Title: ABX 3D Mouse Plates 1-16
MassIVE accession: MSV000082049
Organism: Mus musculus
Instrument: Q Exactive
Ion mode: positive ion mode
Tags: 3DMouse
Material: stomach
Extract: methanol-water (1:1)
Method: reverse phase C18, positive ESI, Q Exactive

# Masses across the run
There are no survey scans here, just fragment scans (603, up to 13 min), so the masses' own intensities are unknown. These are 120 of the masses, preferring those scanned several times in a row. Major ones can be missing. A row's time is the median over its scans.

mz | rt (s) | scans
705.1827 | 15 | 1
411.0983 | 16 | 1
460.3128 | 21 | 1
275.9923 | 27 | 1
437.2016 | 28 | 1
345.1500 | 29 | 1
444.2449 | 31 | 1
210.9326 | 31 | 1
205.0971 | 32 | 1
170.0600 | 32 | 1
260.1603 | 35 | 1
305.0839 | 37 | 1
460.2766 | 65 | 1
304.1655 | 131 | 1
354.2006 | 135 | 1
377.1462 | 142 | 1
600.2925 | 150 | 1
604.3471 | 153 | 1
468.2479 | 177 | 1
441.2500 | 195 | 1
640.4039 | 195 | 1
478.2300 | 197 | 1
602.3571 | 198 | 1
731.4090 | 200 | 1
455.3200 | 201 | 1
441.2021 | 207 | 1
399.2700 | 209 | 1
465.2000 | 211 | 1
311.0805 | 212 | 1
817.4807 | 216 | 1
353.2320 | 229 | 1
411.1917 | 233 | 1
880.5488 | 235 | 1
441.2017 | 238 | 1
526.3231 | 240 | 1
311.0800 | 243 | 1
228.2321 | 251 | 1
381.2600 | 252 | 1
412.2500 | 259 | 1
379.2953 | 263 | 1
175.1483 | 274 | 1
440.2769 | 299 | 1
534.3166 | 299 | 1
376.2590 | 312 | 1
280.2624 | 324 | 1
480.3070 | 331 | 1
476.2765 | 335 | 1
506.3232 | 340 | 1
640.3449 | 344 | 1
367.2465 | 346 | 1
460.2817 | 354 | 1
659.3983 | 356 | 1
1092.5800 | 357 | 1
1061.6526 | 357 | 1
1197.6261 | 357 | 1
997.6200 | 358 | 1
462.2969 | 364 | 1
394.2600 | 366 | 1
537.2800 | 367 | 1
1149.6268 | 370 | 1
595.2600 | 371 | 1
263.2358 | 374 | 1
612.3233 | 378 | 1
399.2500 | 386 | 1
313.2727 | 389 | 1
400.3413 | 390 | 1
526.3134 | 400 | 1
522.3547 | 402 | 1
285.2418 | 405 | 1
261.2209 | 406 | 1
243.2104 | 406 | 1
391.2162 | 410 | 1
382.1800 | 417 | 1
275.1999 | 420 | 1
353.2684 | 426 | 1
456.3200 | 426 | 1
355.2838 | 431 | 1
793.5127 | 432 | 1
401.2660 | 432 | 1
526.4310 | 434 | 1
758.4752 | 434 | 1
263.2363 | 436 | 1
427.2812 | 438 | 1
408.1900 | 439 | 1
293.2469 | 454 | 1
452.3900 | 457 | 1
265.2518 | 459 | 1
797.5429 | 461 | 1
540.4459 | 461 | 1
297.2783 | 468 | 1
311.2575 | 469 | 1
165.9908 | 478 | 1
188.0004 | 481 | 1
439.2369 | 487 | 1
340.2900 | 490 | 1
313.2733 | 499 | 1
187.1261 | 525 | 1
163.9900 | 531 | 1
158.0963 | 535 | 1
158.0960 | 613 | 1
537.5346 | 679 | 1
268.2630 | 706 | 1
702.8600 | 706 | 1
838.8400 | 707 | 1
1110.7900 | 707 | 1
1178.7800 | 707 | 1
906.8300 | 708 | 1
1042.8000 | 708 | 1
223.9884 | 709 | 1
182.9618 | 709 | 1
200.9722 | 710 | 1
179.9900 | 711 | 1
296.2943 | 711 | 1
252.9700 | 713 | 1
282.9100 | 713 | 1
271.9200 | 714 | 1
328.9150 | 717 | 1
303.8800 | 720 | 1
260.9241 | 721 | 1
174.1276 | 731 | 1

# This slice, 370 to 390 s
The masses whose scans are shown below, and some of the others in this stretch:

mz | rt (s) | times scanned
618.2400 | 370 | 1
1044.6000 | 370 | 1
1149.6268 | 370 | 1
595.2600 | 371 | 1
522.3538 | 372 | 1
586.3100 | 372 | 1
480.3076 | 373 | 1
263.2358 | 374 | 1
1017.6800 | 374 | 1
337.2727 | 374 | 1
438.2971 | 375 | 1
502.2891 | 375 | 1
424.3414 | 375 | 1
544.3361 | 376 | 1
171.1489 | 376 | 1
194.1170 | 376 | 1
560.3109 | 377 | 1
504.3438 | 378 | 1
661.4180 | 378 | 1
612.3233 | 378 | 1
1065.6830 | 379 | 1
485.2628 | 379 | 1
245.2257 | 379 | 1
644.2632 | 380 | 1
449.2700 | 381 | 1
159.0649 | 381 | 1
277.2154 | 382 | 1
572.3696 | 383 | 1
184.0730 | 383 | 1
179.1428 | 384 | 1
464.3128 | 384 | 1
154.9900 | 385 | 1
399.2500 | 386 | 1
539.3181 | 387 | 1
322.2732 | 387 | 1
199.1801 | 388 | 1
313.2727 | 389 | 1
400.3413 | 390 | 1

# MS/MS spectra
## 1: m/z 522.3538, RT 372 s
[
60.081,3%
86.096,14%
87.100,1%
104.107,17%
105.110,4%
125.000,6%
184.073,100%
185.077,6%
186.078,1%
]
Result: Lipid: LPC 18:1 (C26H52NO7P, [M+H]+).
Peaks: m/z 86.096 C5H12N+ | m/z 104.107 C5H14NO+ | m/z 125.000 C2H6O4P+ | m/z 184.073 C5H15NO4P+

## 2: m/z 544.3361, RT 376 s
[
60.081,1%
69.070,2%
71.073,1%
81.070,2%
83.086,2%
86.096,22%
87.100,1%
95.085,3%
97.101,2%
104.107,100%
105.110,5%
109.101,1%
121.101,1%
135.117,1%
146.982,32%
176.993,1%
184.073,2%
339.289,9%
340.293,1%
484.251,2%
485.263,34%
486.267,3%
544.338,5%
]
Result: Elutes with scan 1, and the two masses fit one molecule, C26H52NO7P, as [M+H]+ there and [M+Na]+ here. LPC 18:1, C26H52NO7P, [M+Na]+ (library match).
Peaks: m/z 81.070 C6H9+ | m/z 83.086 C6H11+ | m/z 86.096 C5H12N+ | m/z 95.085 C7H11+ | m/z 97.101 C7H13+ | m/z 104.107 C5H14NO+ | m/z 109.101 C8H13+ | m/z 135.117 C10H15+ | m/z 146.982 C2H5NaO4P+ | m/z 339.289 C21H39O3+ | m/z 485.263 C23H43NaO7P+ (loss of C3H9N) | m/z 544.338 precursor

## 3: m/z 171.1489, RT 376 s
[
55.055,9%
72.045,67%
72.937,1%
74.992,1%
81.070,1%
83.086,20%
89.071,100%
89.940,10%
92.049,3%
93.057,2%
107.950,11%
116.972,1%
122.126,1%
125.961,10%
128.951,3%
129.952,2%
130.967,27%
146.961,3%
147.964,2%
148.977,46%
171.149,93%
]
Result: [M+H]+ of C9H18N2O; a weak lead is 3-Cyclohexyl-1,1-dimethylurea, CN(C)C(=O)NC1CCCCC1 or something close to it.
Peaks: m/z 55.055 C4H7+ (loss of C5H12N2O) | m/z 72.045 C3H6NO+ (loss of C6H13N) | m/z 83.086 C6H11+ (loss of C3H8N2O) | m/z 89.071 C3H9N2O+ (loss of C6H10) | m/z 171.149 precursor
Chance of each structure for C9H18N2O [M+H]+: 3-Cyclohexyl-1,1-dimethylurea, CN(C)C(=O)NC1CCCCC1, p=35% | something else, p=65%

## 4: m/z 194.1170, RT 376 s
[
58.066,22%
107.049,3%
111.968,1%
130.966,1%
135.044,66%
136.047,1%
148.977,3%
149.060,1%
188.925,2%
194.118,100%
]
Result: Tentatively (4-carboxyphenyl)methyl-trimethylazanium, C[N+](C)(C)Cc1ccc(C(=O)O)cc1 (C11H16NO2, [M]+).
Peaks: m/z 58.066 C3H8N+ (loss of C8H8O2) | m/z 107.049 C7H7O+ (loss of C4H9NO) | m/z 135.044 C8H7O2+ (loss of C3H9N) | m/z 194.118 precursor
Chance of each structure for C11H16NO2 [M]+: (4-carboxyphenyl)methyl-trimethylazanium, C[N+](C)(C)Cc1ccc(C(=O)O)cc1, p=58% | (3-carboxyphenyl)methyl-trimethylazanium, C[N+](C)(C)Cc1cccc(C(=O)O)c1, p=6% | something else, p=36%

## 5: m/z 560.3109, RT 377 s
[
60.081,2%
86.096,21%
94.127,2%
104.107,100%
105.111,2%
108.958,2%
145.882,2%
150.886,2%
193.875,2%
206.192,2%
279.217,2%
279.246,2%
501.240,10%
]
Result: Likely the lipid LPC 18:1 (C26H52NO7P, [M+K]+).
Peaks: m/z 86.096 C5H12N+ | m/z 104.107 C5H14NO+

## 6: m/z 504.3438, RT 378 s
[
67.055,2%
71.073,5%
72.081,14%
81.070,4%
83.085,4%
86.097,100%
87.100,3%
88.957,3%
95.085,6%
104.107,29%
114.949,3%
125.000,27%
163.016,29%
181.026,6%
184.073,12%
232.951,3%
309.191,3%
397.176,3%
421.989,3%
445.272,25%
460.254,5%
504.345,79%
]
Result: Tentative composition C26H51NO6P+.
Peaks: m/z 72.081 C4H10N+ | m/z 81.070 C6H9+ | m/z 86.097 C5H12N+ | m/z 95.085 C7H11+ | m/z 104.107 C5H14NO+ | m/z 125.000 C2H6O4P+ | m/z 163.016 C5H8O4P+ | m/z 181.026 C5H10O5P+ | m/z 184.073 C5H15NO4P+ | m/z 445.272 C23H42O6P+ (loss of C3H9N) | m/z 504.345 precursor

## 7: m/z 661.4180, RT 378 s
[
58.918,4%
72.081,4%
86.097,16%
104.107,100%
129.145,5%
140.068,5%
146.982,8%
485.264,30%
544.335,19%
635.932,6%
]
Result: Fragments with one fitting formula: 104.107 C5H14NO+, 86.097 C5H12N+. Often a marker: 104.107 (choline), 86.097 (leucine or isoleucine immonium); isomers are possible.

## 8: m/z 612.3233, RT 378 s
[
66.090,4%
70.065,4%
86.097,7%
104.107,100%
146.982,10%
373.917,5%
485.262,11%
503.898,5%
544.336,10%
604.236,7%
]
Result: Fragments with one fitting formula: 104.107 C5H14NO+, 86.097 C5H12N+. Often a marker: 104.107 (choline); isomers are possible.

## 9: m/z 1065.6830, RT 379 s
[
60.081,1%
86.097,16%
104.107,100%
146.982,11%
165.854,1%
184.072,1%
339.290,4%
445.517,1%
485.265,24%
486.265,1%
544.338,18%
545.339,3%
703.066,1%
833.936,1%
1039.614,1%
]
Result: Comes out with scan 5, and the two masses fit one molecule, C26H52NO7P, as [M+K]+ there and [2M+Na]+ here. That would make the ion C52H104N2NaO14P2+.
Peaks: m/z 86.097 C5H12N+ | m/z 104.107 C5H14NO+ | m/z 146.982 C2H5NaO4P+

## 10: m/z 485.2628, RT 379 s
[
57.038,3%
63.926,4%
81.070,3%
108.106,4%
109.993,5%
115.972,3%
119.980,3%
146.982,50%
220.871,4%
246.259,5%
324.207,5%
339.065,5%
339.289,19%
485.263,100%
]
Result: Composition C23H43NaO7P+; not identified further. Another ion of the same compound would help confirm this.
Peaks: m/z 81.070 C6H9+ | m/z 146.982 C2H5NaO4P+ | m/z 339.289 C21H39O3+ (loss of C2H4NaO4P) | m/z 485.263 precursor

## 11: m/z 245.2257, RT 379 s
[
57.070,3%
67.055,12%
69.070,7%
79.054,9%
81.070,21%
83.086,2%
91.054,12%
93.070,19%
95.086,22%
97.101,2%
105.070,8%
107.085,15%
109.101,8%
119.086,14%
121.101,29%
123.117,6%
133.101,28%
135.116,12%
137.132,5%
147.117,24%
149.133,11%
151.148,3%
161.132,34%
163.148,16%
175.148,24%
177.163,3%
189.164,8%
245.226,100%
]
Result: Composition C18H29+; not identified further.
Peaks: m/z 57.070 C4H9+ (loss of C14H20) | m/z 67.055 C5H7+ (loss of C13H22) | m/z 69.070 C5H9+ (loss of C13H20) | m/z 79.054 C6H7+ (loss of C12H22) | m/z 81.070 C6H9+ (loss of C12H20) | m/z 83.086 C6H11+ (loss of C12H18) | m/z 91.054 C7H7+ (loss of C11H22) | m/z 93.070 C7H9+ (loss of C11H20) | m/z 95.086 C7H11+ (loss of C11H18) | m/z 97.101 C7H13+ (loss of C11H16) | m/z 105.070 C8H9+ (loss of C10H20) | m/z 107.085 C8H11+ (loss of C10H18) | m/z 109.101 C8H13+ (loss of C10H16) | m/z 119.086 C9H11+ (loss of C9H18) | m/z 121.101 C9H13+ (loss of C9H16) | m/z 123.117 C9H15+ (loss of C9H14) | m/z 133.101 C10H13+ (loss of C8H16) | m/z 135.116 C10H15+ (loss of C8H14) | m/z 137.132 C10H17+ (loss of C8H12) | m/z 147.117 C11H15+ (loss of C7H14) | m/z 149.133 C11H17+ (loss of C7H12) | m/z 151.148 C11H19+ (loss of C7H10) | m/z 161.132 C12H17+ (loss of C6H12) | m/z 163.148 C12H19+ (loss of C6H10) | m/z 175.148 C13H19+ (loss of C5H10) | m/z 177.163 C13H21+ (loss of C5H8) | m/z 189.164 C14H21+ (loss of C4H8) | m/z 245.226 precursor

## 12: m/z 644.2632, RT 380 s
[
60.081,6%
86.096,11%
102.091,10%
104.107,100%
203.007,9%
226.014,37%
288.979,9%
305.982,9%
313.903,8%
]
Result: Fragments with one fitting formula: 104.107 C5H14NO+, 102.091 C5H12NO+, 86.096 C5H12N+, 60.081 C3H10N+. Often a marker: 104.107 (choline); isomers are possible.

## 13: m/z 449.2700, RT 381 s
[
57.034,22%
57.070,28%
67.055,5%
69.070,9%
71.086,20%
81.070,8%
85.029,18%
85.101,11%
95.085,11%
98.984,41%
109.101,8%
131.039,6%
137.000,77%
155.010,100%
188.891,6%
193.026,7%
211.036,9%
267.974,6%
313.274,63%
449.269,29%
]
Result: Fragments with one fitting formula: 109.101 C8H13+, 95.085 C7H11+, 85.101 C6H13+, 85.029 C4H5O2+, 81.070 C6H9+, 71.086 C5H11+, 69.070 C5H9+, 67.055 C5H7+, 57.070 C4H9+, 57.034 C3H5O+.

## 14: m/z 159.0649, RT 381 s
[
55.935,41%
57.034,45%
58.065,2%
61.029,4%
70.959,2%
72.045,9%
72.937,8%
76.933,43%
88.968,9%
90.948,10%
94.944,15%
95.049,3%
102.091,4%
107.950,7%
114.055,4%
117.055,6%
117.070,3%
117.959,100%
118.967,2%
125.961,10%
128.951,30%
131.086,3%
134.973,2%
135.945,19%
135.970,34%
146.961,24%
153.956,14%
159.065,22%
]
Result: Likely formula C7H10O4 ([M+H]+, ion C7H11O4+). Some main peaks are unassigned, so the spectrum may be mixed.

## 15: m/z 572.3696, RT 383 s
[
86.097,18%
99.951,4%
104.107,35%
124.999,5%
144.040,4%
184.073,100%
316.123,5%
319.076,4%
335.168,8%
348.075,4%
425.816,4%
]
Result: [M+H]+ of LPC 22:4, C30H54NO7P (rule-based lipid annotation).
Peaks: m/z 86.097 C5H12N+ | m/z 104.107 C5H14NO+ | m/z 124.999 C2H6O4P+ | m/z 184.073 C5H15NO4P+

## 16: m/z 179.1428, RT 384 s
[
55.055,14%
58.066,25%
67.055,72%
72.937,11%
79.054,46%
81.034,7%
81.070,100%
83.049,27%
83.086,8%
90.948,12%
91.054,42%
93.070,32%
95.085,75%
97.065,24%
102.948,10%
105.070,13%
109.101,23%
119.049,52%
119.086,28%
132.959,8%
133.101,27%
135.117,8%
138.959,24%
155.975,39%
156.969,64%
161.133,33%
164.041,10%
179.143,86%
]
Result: Composition C12H19O+; not identified further.
Peaks: m/z 55.055 C4H7+ (loss of C8H12O) | m/z 67.055 C5H7+ (loss of C7H12O) | m/z 79.054 C6H7+ (loss of C6H12O) | m/z 81.034 C5H5O+ (loss of C7H14) | m/z 81.070 C6H9+ (loss of C6H10O) | m/z 83.049 C5H7O+ (loss of C7H12) | m/z 83.086 C6H11+ (loss of C6H8O) | m/z 91.054 C7H7+ (loss of C5H12O) | m/z 93.070 C7H9+ (loss of C5H10O) | m/z 95.085 C7H11+ (loss of C5H8O) | m/z 97.065 C6H9O+ (loss of C6H10) | m/z 105.070 C8H9+ (loss of C4H10O) | m/z 109.101 C8H13+ (loss of C4H6O) | m/z 119.086 C9H11+ (loss of C3H8O) | m/z 133.101 C10H13+ (loss of C2H6O) | m/z 135.117 C10H15+ (loss of C2H4O) | m/z 161.133 C12H17+ (loss of H2O) | m/z 179.143 precursor

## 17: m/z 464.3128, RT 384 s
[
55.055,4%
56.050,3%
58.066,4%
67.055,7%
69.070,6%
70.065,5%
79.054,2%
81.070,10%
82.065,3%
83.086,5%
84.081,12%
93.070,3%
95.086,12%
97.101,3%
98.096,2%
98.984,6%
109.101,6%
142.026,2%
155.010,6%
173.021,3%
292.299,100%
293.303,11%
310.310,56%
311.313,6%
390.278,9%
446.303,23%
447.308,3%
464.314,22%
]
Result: Likely formula C23H46NO6P ([M+H]+, ion C23H47NO6P+).
Peaks: m/z 58.066 C3H8N+ | m/z 67.055 C5H7+ | m/z 69.070 C5H9+ | m/z 70.065 C4H8N+ | m/z 81.070 C6H9+ | m/z 83.086 C6H11+ | m/z 84.081 C5H10N+ | m/z 95.086 C7H11+ | m/z 98.984 H4O4P+ | m/z 109.101 C8H13+ | m/z 155.010 C3H8O5P+ | m/z 292.299 C20H38N+ (loss of C3H9O6P) | m/z 310.310 C20H40NO+ (loss of C3H7O5P) | m/z 390.278 C20H41NO4P+ (loss of C3H6O2) | m/z 446.303 C23H45NO5P+ (loss of H2O) | m/z 464.314 precursor
Chance of each structure for C23H46NO6P [M+H]+: CCCCCC=CCC=CCCCCCCCCNCCOP(=O)(O)OCC(O)CO (in silico), p=13% | something else, p=87%

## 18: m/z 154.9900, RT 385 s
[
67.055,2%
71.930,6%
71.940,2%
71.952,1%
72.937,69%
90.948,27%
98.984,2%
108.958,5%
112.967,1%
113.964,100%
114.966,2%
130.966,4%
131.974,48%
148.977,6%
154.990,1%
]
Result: Likely inorganic or metal-containing ion.

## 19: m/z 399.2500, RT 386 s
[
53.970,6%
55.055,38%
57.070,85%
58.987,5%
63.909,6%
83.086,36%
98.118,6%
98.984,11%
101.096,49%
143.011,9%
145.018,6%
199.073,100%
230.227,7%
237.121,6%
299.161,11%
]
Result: Best structure, with high confidence: Tri(butoxyethyl)phosphate, CCCCOCCOP(=O)(OCCOCCCC)OCCOCCCC (C18H39O7P, [M+H]+).
Peaks: m/z 55.055 C4H7+ | m/z 57.070 C4H9+ from *CCCC | m/z 83.086 C6H11+ | m/z 98.984 H4O4P+ | m/z 101.096 C6H13O+ from *CCOCCCC | m/z 143.011 C2H8O5P+ | m/z 199.073 C6H16O5P+ | m/z 299.161 C12H28O6P+ from *OP(=O)(OCCOCCCC)OCCOCCCC
Chance of each structure for C18H39O7P [M+H]+: Tri(butoxyethyl)phosphate, CCCCOCCOP(=O)(OCCOCCCC)OCCOCCCC, p=96% | something else, p=4%

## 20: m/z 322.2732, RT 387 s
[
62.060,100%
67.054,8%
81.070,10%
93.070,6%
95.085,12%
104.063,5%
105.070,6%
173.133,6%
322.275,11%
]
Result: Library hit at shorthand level: NAE 18:3 | C20H35NO2 | [M+H]+. The chain is known only by its carbons and double bonds.
Peaks: m/z 62.060 C2H8NO+ | m/z 67.054 C5H7+ | m/z 81.070 C6H9+ | m/z 93.070 C7H9+ | m/z 95.085 C7H11+ | m/z 322.275 precursor

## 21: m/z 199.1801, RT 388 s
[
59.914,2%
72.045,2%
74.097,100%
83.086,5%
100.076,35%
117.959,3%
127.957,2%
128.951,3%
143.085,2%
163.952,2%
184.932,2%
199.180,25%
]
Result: Likely formula C11H22N2O ([M+H]+, ion C11H23N2O+). Class: Organic carbonic acids and derivatives.
Peaks: m/z 74.097 C4H12N+ (loss of C7H11NO) | m/z 83.086 C6H11+ (loss of C5H12N2O) | m/z 100.076 C5H10NO+ (loss of C6H13N) | m/z 199.180 precursor
Chance of each structure for C11H22N2O [M+H]+: 3-cyclohexyl-1,1-diethylurea, CCN(CC)C(=O)NC1CCCCC1, p=20% | something else, p=80%

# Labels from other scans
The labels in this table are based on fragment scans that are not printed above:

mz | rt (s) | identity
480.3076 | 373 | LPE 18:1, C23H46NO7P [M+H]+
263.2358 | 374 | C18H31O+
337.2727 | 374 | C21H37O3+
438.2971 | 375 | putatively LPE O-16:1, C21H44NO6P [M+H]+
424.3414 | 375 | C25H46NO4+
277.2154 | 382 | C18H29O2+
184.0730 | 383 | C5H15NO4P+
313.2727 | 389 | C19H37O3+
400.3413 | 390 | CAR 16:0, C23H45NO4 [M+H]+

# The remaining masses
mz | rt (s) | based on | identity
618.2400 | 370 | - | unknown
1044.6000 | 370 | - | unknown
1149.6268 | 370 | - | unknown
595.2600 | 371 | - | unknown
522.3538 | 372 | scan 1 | LPC 18:1, C26H52NO7P [M+H]+
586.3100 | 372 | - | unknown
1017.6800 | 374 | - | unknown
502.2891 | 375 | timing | probably [M+Na]+ of the molecule that gives 480.3076 (LPE 18:1)
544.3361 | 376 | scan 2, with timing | probably [M+Na]+ of the molecule that gives 522.3538 (LPC 18:1)
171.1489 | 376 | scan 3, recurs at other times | tentatively 3-Cyclohexyl-1,1-dimethylurea or an isomer, C9H18N2O [M+H]+ (perhaps background, or a peak's tail)
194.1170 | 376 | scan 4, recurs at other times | tentatively (4-carboxyphenyl)methyl-trimethylazanium, C11H16NO2 [M]+, usually a lab contaminant (perhaps background, or a peak's tail)
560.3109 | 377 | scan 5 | likely LPC 18:1, C26H52NO7P [M+K]+
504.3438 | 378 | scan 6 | tentatively C26H51NO6P+
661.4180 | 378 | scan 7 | unknown
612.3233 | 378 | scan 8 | unknown
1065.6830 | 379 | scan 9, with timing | probably [2M+Na]+ of the molecule that gives 560.3109 (likely LPC 18:1)
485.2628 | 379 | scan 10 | probably C23H43NaO7P+
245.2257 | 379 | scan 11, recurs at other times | C18H29+ (perhaps background, or a peak's tail)
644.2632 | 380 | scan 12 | unknown
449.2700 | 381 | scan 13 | unknown
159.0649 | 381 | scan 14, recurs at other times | probably C7H10O4 [M+H]+ (the spectrum may be mixed) (perhaps background, or a peak's tail)
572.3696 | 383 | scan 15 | LPC 22:4, C30H54NO7P [M+H]+
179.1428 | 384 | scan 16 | C12H19O+
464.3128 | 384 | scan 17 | probably C23H46NO6P [M+H]+
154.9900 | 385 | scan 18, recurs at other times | probably an inorganic or metal-containing ion (perhaps background, or a peak's tail)
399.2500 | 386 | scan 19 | Tri(butoxyethyl)phosphate, C18H39O7P [M+H]+, usually a lab contaminant
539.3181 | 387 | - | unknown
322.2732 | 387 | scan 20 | putatively NAE 18:3, C20H35NO2 [M+H]+
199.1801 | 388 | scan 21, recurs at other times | probably C11H22N2O [M+H]+ (perhaps background, or a peak's tail)

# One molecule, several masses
- At 372 s, 2 masses probably come from one molecule, LPC 18:1 (C26H52NO7P): 522.3538 [M+H]+ and 544.3361 [M+Na]+.
- At 373 s, 2 masses probably come from one molecule, LPE 18:1 (C23H46NO7P): 480.3076 [M+H]+ and 502.2891 [M+Na]+.
- At 377 s, 2 masses probably come from one molecule, likely LPC 18:1 (C26H52NO7P): 560.3109 [M+K]+ and 1065.6830 [2M+Na]+.